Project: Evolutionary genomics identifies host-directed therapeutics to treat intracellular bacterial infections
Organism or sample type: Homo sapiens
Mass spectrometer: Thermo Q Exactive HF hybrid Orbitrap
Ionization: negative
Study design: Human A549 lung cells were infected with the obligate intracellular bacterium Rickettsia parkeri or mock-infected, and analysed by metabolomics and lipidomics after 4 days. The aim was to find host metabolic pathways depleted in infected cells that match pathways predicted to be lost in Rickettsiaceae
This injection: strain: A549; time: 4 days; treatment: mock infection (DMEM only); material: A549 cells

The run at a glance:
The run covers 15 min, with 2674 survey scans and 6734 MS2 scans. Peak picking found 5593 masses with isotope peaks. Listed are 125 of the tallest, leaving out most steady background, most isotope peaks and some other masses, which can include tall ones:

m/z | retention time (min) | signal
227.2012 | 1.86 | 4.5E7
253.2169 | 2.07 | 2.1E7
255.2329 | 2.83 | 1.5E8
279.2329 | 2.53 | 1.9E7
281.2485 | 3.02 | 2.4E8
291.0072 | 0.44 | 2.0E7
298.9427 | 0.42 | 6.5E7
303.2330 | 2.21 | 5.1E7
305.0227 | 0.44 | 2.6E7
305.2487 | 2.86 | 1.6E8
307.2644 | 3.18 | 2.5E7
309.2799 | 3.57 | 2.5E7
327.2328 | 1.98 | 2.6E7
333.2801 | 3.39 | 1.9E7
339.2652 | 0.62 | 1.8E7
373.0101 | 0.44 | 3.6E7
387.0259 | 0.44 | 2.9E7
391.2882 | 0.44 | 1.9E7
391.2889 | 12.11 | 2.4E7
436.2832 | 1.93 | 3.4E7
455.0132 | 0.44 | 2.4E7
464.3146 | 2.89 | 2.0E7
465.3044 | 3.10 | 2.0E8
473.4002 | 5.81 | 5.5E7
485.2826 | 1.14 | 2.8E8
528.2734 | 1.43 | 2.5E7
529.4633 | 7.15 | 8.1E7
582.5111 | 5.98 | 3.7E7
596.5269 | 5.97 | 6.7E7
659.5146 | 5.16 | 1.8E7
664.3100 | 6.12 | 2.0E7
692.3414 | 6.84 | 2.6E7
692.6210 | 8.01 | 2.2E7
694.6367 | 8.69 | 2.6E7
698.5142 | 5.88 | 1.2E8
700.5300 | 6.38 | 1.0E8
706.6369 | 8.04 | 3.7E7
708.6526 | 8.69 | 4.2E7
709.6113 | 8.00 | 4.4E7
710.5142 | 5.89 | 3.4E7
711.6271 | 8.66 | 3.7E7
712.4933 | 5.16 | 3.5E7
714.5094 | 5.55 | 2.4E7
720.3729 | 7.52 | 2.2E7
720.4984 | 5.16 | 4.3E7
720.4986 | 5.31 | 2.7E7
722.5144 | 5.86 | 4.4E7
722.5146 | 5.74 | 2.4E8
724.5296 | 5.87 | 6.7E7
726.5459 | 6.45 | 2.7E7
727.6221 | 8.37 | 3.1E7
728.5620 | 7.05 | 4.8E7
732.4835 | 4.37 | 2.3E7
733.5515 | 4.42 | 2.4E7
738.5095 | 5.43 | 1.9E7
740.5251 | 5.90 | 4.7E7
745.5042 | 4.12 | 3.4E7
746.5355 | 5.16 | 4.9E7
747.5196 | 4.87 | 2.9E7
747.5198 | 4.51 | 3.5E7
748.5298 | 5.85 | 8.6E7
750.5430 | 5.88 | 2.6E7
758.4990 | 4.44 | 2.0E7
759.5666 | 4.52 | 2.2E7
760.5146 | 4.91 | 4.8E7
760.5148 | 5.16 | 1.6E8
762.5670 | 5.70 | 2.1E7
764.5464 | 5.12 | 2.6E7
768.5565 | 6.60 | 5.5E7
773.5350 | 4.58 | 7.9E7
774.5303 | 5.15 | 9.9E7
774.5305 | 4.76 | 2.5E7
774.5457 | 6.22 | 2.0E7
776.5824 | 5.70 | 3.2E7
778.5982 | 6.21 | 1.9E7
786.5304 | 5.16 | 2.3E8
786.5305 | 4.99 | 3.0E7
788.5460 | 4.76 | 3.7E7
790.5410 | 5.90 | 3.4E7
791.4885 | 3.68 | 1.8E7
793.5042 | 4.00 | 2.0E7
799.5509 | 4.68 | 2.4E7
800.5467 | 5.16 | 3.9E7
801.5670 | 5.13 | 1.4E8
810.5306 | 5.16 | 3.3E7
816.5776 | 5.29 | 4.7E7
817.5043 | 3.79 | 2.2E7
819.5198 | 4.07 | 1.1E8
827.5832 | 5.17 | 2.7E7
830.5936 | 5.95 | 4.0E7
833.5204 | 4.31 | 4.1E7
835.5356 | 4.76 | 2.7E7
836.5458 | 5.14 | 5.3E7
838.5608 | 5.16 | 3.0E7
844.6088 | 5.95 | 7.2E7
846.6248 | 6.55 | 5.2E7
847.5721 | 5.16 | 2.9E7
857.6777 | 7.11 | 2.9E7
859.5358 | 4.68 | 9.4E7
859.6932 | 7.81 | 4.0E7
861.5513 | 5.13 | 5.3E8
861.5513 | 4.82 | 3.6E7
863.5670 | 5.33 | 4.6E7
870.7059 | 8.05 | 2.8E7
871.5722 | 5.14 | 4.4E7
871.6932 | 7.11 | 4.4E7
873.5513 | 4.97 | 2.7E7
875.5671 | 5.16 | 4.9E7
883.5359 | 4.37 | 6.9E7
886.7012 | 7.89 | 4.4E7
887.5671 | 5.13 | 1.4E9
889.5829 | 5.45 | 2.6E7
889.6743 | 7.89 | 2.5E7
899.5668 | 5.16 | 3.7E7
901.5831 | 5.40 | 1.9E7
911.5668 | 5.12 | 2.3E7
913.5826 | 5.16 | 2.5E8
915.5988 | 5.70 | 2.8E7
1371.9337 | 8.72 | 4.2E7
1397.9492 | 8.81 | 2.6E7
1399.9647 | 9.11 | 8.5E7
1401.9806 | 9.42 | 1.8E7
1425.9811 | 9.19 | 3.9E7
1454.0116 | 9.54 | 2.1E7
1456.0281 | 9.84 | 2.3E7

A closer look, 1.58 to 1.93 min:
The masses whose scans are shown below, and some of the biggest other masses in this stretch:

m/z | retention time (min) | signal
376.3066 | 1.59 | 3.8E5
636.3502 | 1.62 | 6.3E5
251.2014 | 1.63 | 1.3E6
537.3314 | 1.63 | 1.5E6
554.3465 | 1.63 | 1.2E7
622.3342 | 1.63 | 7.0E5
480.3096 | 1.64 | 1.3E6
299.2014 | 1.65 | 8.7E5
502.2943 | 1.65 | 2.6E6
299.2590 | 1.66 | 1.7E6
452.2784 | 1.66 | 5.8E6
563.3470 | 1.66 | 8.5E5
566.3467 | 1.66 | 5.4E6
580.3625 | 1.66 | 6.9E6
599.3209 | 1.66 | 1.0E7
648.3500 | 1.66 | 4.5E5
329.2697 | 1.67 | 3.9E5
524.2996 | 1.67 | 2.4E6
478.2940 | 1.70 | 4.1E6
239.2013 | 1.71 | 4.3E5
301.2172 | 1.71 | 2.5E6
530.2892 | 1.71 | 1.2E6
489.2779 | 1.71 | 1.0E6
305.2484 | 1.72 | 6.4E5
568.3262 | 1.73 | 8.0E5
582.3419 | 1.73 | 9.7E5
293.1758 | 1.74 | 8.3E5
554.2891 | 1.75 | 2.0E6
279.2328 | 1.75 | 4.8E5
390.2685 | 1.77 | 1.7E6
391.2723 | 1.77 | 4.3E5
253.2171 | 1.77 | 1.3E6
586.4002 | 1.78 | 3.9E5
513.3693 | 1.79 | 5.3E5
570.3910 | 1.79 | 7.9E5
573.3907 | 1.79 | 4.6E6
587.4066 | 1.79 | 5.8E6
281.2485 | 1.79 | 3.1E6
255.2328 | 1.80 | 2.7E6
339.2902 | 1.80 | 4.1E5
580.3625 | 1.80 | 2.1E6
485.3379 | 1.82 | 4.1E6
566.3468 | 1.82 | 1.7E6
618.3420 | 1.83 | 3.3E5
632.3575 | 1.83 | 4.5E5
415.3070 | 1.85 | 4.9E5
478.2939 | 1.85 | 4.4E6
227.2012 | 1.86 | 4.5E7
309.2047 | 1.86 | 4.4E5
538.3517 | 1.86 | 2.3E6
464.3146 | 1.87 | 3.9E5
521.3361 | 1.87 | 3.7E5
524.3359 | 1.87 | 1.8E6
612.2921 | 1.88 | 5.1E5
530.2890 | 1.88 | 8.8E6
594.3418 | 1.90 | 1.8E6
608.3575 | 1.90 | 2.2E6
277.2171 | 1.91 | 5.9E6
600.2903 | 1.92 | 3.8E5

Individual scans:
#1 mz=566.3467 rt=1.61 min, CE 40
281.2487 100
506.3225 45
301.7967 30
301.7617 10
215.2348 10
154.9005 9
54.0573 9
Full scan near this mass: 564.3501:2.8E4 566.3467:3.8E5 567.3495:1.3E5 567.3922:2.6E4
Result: Lipid: LPC 18:1 (C26H52NO7P, [M+HCOO]-).
Assigned peaks: m/z 281.2487 C18H33O2-

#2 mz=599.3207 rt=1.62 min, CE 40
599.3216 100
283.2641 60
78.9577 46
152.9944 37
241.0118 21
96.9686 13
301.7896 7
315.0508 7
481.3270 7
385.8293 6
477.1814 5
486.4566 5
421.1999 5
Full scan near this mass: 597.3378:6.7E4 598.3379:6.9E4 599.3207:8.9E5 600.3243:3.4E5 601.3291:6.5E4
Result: Lipid: LPI 18:0 (C27H53O12P, [M-H]-).
Assigned peaks: m/z 599.3216 C27H52O12P- (precursor); m/z 421.1999 C19H34O8P- (C8H18O4 lost); m/z 283.2641 C18H35O2-; m/z 241.0118 C6H10O8P-; m/z 96.9686 H2O4P-

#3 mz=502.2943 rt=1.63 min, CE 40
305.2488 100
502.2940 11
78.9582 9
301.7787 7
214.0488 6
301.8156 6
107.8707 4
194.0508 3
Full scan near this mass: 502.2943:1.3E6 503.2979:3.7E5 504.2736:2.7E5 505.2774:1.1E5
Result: Level 3: LPE 20:3 | C25H46NO7P | [M-H]-.
Assigned peaks: m/z 502.2940 C25H45NO7P- (precursor); m/z 305.2488 C20H33O2- (C5H12NO5P lost); m/z 214.0488 C5H13NO6P-; m/z 78.9582 O3P-

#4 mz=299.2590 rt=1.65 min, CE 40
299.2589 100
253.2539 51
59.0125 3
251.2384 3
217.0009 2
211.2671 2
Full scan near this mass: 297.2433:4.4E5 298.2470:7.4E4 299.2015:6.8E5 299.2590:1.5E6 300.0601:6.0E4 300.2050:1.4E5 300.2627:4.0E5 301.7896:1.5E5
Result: Composition C18H35O3-; not identified further. Estimated probability 0.92.
Assigned peaks: m/z 299.2589 C18H35O3- (precursor); m/z 253.2539 C17H33O- (CH2O2 lost); m/z 251.2384 C17H31O- (CH4O2 lost)

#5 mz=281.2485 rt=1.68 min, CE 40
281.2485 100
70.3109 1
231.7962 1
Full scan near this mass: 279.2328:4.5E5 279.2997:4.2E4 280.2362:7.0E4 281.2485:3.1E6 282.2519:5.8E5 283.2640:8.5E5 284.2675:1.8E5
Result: Ion formula probably C18H33O2-. A better scan would help confirm this.

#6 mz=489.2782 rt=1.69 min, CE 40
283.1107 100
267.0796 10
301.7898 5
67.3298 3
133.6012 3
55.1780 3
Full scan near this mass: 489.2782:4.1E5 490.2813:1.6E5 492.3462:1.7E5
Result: Ion C28H42O5P-, likely [M-H]- of C28H43O5P; structure open. A better scan would help confirm this. Estimated probability 0.72.
Assigned peaks: m/z 283.1107 C14H20O4P-; m/z 267.0796 C13H16O4P-

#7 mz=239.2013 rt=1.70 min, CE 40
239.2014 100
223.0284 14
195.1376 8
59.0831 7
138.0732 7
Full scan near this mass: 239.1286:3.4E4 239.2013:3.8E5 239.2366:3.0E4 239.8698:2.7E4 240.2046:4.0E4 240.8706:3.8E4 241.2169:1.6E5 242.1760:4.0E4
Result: Ion formula probably C15H27O2-. A better scan would help confirm this.

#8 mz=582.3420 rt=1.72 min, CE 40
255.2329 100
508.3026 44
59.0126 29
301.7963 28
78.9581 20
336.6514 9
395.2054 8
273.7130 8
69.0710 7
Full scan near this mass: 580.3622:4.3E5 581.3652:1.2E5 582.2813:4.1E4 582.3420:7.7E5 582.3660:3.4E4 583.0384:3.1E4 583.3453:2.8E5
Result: Probably PC 18:0, C26H52NO8P, as [M+HCOO]-. Estimated probability 0.80.
Assigned peaks: m/z 508.3026 C24H47NO8P- (C3H6O2 lost); m/z 255.2329 C16H31O2-; m/z 78.9581 O3P-; m/z 69.0710 C5H9-

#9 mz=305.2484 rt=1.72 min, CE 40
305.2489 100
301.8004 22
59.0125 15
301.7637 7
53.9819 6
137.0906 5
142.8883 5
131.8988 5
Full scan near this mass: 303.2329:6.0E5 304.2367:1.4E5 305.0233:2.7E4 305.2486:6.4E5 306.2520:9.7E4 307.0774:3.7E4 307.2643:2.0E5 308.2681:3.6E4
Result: Ion formula probably C20H33O2-. A better scan would help confirm this.

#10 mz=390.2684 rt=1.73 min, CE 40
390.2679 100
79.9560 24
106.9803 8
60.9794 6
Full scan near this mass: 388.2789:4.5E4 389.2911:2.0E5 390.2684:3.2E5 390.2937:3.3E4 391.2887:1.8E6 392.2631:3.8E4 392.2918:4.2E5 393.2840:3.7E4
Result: Composition C20H40NO4S-; not identified further. A better scan would help confirm this.

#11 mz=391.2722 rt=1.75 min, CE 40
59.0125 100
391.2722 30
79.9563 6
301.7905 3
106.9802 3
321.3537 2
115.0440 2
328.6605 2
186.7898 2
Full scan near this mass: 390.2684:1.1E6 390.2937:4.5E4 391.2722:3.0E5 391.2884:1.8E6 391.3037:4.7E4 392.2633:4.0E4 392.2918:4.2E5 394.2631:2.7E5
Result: Composition C20H40NO4S-; not identified further. What was isolated is the M+1 isotope of that ion. The spectrum may be mixed.

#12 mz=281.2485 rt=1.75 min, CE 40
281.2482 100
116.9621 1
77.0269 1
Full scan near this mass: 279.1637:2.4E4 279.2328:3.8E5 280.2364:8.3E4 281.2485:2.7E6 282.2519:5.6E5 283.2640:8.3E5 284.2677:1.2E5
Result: Ion formula probably C18H33O2-. A better scan would help confirm this.

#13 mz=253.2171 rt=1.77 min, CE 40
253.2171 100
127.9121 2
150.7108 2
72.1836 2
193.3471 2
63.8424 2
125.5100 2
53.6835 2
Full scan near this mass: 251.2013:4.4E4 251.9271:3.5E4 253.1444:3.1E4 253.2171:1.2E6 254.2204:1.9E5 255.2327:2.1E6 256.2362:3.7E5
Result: Ion formula probably C16H29O2-. A better scan would help confirm this.

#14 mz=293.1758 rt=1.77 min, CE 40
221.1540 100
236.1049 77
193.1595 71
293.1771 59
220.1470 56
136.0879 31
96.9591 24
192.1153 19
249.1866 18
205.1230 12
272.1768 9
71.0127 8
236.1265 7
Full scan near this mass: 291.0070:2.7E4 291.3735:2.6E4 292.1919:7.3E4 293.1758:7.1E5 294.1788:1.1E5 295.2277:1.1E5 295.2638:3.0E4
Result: Precursor ion composition C17H25O4-; no structure assigned.
Assigned peaks: m/z 293.1771 C17H25O4- (precursor); m/z 249.1866 C16H25O2- (CO2 lost); m/z 236.1049 C13H16O4-•; m/z 221.1540 C14H21O2- (C3H4O2 lost); m/z 220.1470 C14H20O2-•; m/z 205.1230 C13H17O2- (C4H8O2 lost); m/z 193.1595 C13H21O- (C4H4O3 lost); m/z 192.1153 C12H16O2-•

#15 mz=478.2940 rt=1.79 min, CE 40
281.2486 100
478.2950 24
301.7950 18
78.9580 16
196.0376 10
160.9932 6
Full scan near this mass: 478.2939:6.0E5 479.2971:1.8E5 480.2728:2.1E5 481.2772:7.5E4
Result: lysophosphatidylethanolamine; LPE 18:1; C23H46NO7P; [M-H]-. Double-bond position and branching are not determined.
Assigned peaks: m/z 478.2950 C23H45NO7P- (precursor); m/z 281.2486 C18H33O2- (C5H12NO5P lost); m/z 196.0376 C5H11NO5P-; m/z 78.9580 O3P-

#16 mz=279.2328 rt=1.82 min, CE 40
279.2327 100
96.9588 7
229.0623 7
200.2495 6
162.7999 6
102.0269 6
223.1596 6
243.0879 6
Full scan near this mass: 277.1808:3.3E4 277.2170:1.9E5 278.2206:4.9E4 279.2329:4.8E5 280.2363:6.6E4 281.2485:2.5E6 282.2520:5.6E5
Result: Ion formula probably C18H31O2-. A better scan would help confirm this.

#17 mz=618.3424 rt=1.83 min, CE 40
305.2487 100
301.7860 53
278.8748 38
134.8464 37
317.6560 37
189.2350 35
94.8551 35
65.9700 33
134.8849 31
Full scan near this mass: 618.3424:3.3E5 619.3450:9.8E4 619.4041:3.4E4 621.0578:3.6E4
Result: Tentatively the lipid PE 24:3 (C29H52NO8P, [M+HCOO]-). Much of the strong signal is not assigned to this ion.

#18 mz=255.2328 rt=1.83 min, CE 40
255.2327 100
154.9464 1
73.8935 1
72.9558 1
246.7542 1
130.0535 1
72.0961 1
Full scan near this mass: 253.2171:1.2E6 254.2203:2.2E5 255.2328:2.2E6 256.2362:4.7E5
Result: Ion formula probably C16H31O2-. A better scan would help confirm this.

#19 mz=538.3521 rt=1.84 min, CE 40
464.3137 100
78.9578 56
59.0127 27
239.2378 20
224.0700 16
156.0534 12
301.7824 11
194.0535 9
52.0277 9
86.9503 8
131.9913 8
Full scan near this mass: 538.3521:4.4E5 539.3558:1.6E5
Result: Ion formula probably C26H53NO8P-. A better scan would help confirm this. Estimated probability 0.81.
Assigned peaks: m/z 464.3137 C23H47NO6P- (C3H6O2 lost); m/z 239.2378 C16H31O-; m/z 224.0700 C7H15NO5P-

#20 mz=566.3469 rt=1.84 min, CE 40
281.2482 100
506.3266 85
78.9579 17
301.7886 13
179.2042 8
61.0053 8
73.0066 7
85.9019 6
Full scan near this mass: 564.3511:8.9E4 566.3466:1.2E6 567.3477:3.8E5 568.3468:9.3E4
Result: Fragments are those of a lysophosphatidylcholine. Mass fits LPC 18:1, C26H52NO7P, as [M+HCOO]-.
Assigned peaks: m/z 281.2482 C18H33O2-

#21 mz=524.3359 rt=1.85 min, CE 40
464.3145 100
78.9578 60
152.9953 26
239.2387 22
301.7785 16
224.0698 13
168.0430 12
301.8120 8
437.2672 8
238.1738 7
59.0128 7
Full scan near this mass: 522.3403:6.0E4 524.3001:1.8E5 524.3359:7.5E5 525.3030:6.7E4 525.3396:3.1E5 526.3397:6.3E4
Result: Ion C25H51NO8P-, likely [M+HCOO]- of C24H50NO6P; structure open. Estimated probability 0.95.
Assigned peaks: m/z 464.3145 C23H47NO6P- (C2H4O2 lost); m/z 437.2672 C21H42O7P- (C4H9NO lost); m/z 239.2387 C16H31O-; m/z 224.0698 C7H15NO5P-; m/z 168.0430 C4H11NO4P-; m/z 152.9953 C3H6O5P-; m/z 59.0128 C2H3O2-

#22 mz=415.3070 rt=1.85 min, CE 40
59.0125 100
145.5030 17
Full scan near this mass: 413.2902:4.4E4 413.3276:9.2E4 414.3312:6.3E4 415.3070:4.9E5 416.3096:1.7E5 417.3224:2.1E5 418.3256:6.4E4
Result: Ion formula probably C23H43O6-. A better scan would help confirm this.

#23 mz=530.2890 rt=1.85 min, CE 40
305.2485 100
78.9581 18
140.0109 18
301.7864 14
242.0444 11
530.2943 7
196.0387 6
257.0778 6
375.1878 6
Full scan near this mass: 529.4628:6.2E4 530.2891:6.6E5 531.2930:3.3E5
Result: Ion formula probably C26H45NO8P-. Estimated probability 0.60.
Assigned peaks: m/z 530.2943 C26H45NO8P- (precursor); m/z 305.2485 C20H33O2-; m/z 196.0387 C5H11NO5P-; m/z 140.0109 C2H7NO4P-; m/z 78.9581 O3P-

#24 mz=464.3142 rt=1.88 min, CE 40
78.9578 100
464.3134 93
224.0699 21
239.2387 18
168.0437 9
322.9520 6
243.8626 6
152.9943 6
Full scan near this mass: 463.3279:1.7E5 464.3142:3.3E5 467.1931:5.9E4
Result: Elutes with scan 21, which has this ion among its fragments, so it may be a piece formed before the scan. From this scan alone: Ion formula probably C23H47NO6P-.

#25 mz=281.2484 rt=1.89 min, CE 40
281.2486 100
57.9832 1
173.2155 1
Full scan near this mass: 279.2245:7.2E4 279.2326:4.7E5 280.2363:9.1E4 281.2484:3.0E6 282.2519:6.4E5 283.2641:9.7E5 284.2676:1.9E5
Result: Ion formula probably C18H33O2-. A better scan would help confirm this.

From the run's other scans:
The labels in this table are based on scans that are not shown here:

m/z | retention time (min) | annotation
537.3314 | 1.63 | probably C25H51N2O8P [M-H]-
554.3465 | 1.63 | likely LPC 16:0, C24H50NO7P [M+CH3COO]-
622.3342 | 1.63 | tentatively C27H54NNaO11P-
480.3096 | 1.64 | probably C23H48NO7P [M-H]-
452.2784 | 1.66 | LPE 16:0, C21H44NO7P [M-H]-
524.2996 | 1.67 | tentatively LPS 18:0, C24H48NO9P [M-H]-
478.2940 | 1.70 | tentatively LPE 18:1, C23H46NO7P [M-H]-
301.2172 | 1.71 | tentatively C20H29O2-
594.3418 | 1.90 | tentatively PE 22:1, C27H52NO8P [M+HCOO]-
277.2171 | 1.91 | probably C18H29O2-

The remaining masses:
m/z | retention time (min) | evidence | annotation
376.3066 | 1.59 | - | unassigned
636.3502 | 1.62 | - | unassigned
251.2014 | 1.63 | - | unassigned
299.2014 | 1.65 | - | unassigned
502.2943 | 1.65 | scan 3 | LPE 20:3, C25H46NO7P [M-H]-
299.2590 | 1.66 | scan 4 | C18H35O3-
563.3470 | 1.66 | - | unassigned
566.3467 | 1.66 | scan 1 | LPC 18:1, C26H52NO7P [M+HCOO]-
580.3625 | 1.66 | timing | probably [M+CH3COO]- of the molecule that gives 566.3467 (LPC 18:1)
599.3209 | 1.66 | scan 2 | LPI 18:0, C27H53O12P [M-H]-
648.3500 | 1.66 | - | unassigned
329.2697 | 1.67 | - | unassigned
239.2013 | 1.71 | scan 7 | tentatively C15H27O2-
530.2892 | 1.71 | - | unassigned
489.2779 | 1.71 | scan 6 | probably C28H43O5P [M-H]-
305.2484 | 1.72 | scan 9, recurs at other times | tentatively C20H33O2- (perhaps background, or a peak's tail)
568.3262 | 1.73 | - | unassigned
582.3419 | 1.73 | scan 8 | likely PC 18:0, C26H52NO8P [M+HCOO]-
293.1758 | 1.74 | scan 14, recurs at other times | C17H25O4- (perhaps background, or a peak's tail)
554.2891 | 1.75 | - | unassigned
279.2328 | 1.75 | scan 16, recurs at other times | tentatively C18H31O2- (perhaps background, or a peak's tail)
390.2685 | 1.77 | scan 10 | probably C20H40NO4S-
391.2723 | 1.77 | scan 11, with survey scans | probably an isotope peak of 390.2685
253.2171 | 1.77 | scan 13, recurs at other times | tentatively C16H29O2- (perhaps background, or a peak's tail)
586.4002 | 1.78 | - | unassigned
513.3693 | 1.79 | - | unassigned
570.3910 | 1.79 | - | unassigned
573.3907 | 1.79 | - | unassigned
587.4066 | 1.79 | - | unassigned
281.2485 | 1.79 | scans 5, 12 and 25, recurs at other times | tentatively C18H33O2- (perhaps background, or a peak's tail)
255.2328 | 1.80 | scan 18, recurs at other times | tentatively C16H31O2- (perhaps background, or a peak's tail)
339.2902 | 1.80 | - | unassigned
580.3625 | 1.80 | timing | probably [M+CH3COO]- of the molecule that gives 566.3468 (LPC 18:1)
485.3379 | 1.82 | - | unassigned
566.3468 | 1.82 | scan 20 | LPC 18:1, C26H52NO7P [M+HCOO]-
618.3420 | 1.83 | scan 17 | tentatively PE 24:3, C29H52NO8P [M+HCOO]- (the spectrum may be mixed)
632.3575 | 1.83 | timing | probably [M+CH3COO]- of the molecule that gives 618.3420 (tentatively PE 24:3)
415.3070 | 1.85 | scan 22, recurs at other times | tentatively C23H43O6- (perhaps background, or a peak's tail)
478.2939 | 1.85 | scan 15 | LPE 18:1, C23H46NO7P [M-H]-
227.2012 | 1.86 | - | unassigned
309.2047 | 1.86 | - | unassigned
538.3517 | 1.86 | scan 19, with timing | probably [M+CH3COO]- of the molecule that gives 524.3359 (C24H50NO6P)
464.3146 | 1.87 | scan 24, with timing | C23H47NO6P-, probably an in-source fragment of the molecule that gives 524.3359 (C24H50NO6P)
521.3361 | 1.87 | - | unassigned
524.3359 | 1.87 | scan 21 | probably C24H50NO6P [M+HCOO]-
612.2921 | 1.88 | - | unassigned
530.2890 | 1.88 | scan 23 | tentatively C26H45NO8P-
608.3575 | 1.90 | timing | probably [M+CH3COO]- of the molecule that gives 594.3418 (tentatively PE 22:1)
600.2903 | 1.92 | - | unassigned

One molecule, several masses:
- At 1.66 min, 2 masses probably come from one molecule, LPC 18:1 (C26H52NO7P): 566.3467 [M+HCOO]- and 580.3625 [M+CH3COO]-.
- At 1.82 min, 2 masses probably come from one molecule, LPC 18:1 (C26H52NO7P): 566.3468 [M+HCOO]- and 580.3625 [M+CH3COO]-.
- At 1.83 min, 2 masses probably come from one molecule, tentatively PE 24:3 (C29H52NO8P): 618.3420 [M+HCOO]- and 632.3575 [M+CH3COO]-.
- At 1.87 min, 3 masses probably come from one molecule, C24H50NO6P: 524.3359 [M+HCOO]-, 538.3517 [M+CH3COO]- and 464.3146 fragment.
- At 1.90 min, 2 masses probably come from one molecule, tentatively PE 22:1 (C27H52NO8P): 594.3418 [M+HCOO]- and 608.3575 [M+CH3COO]-.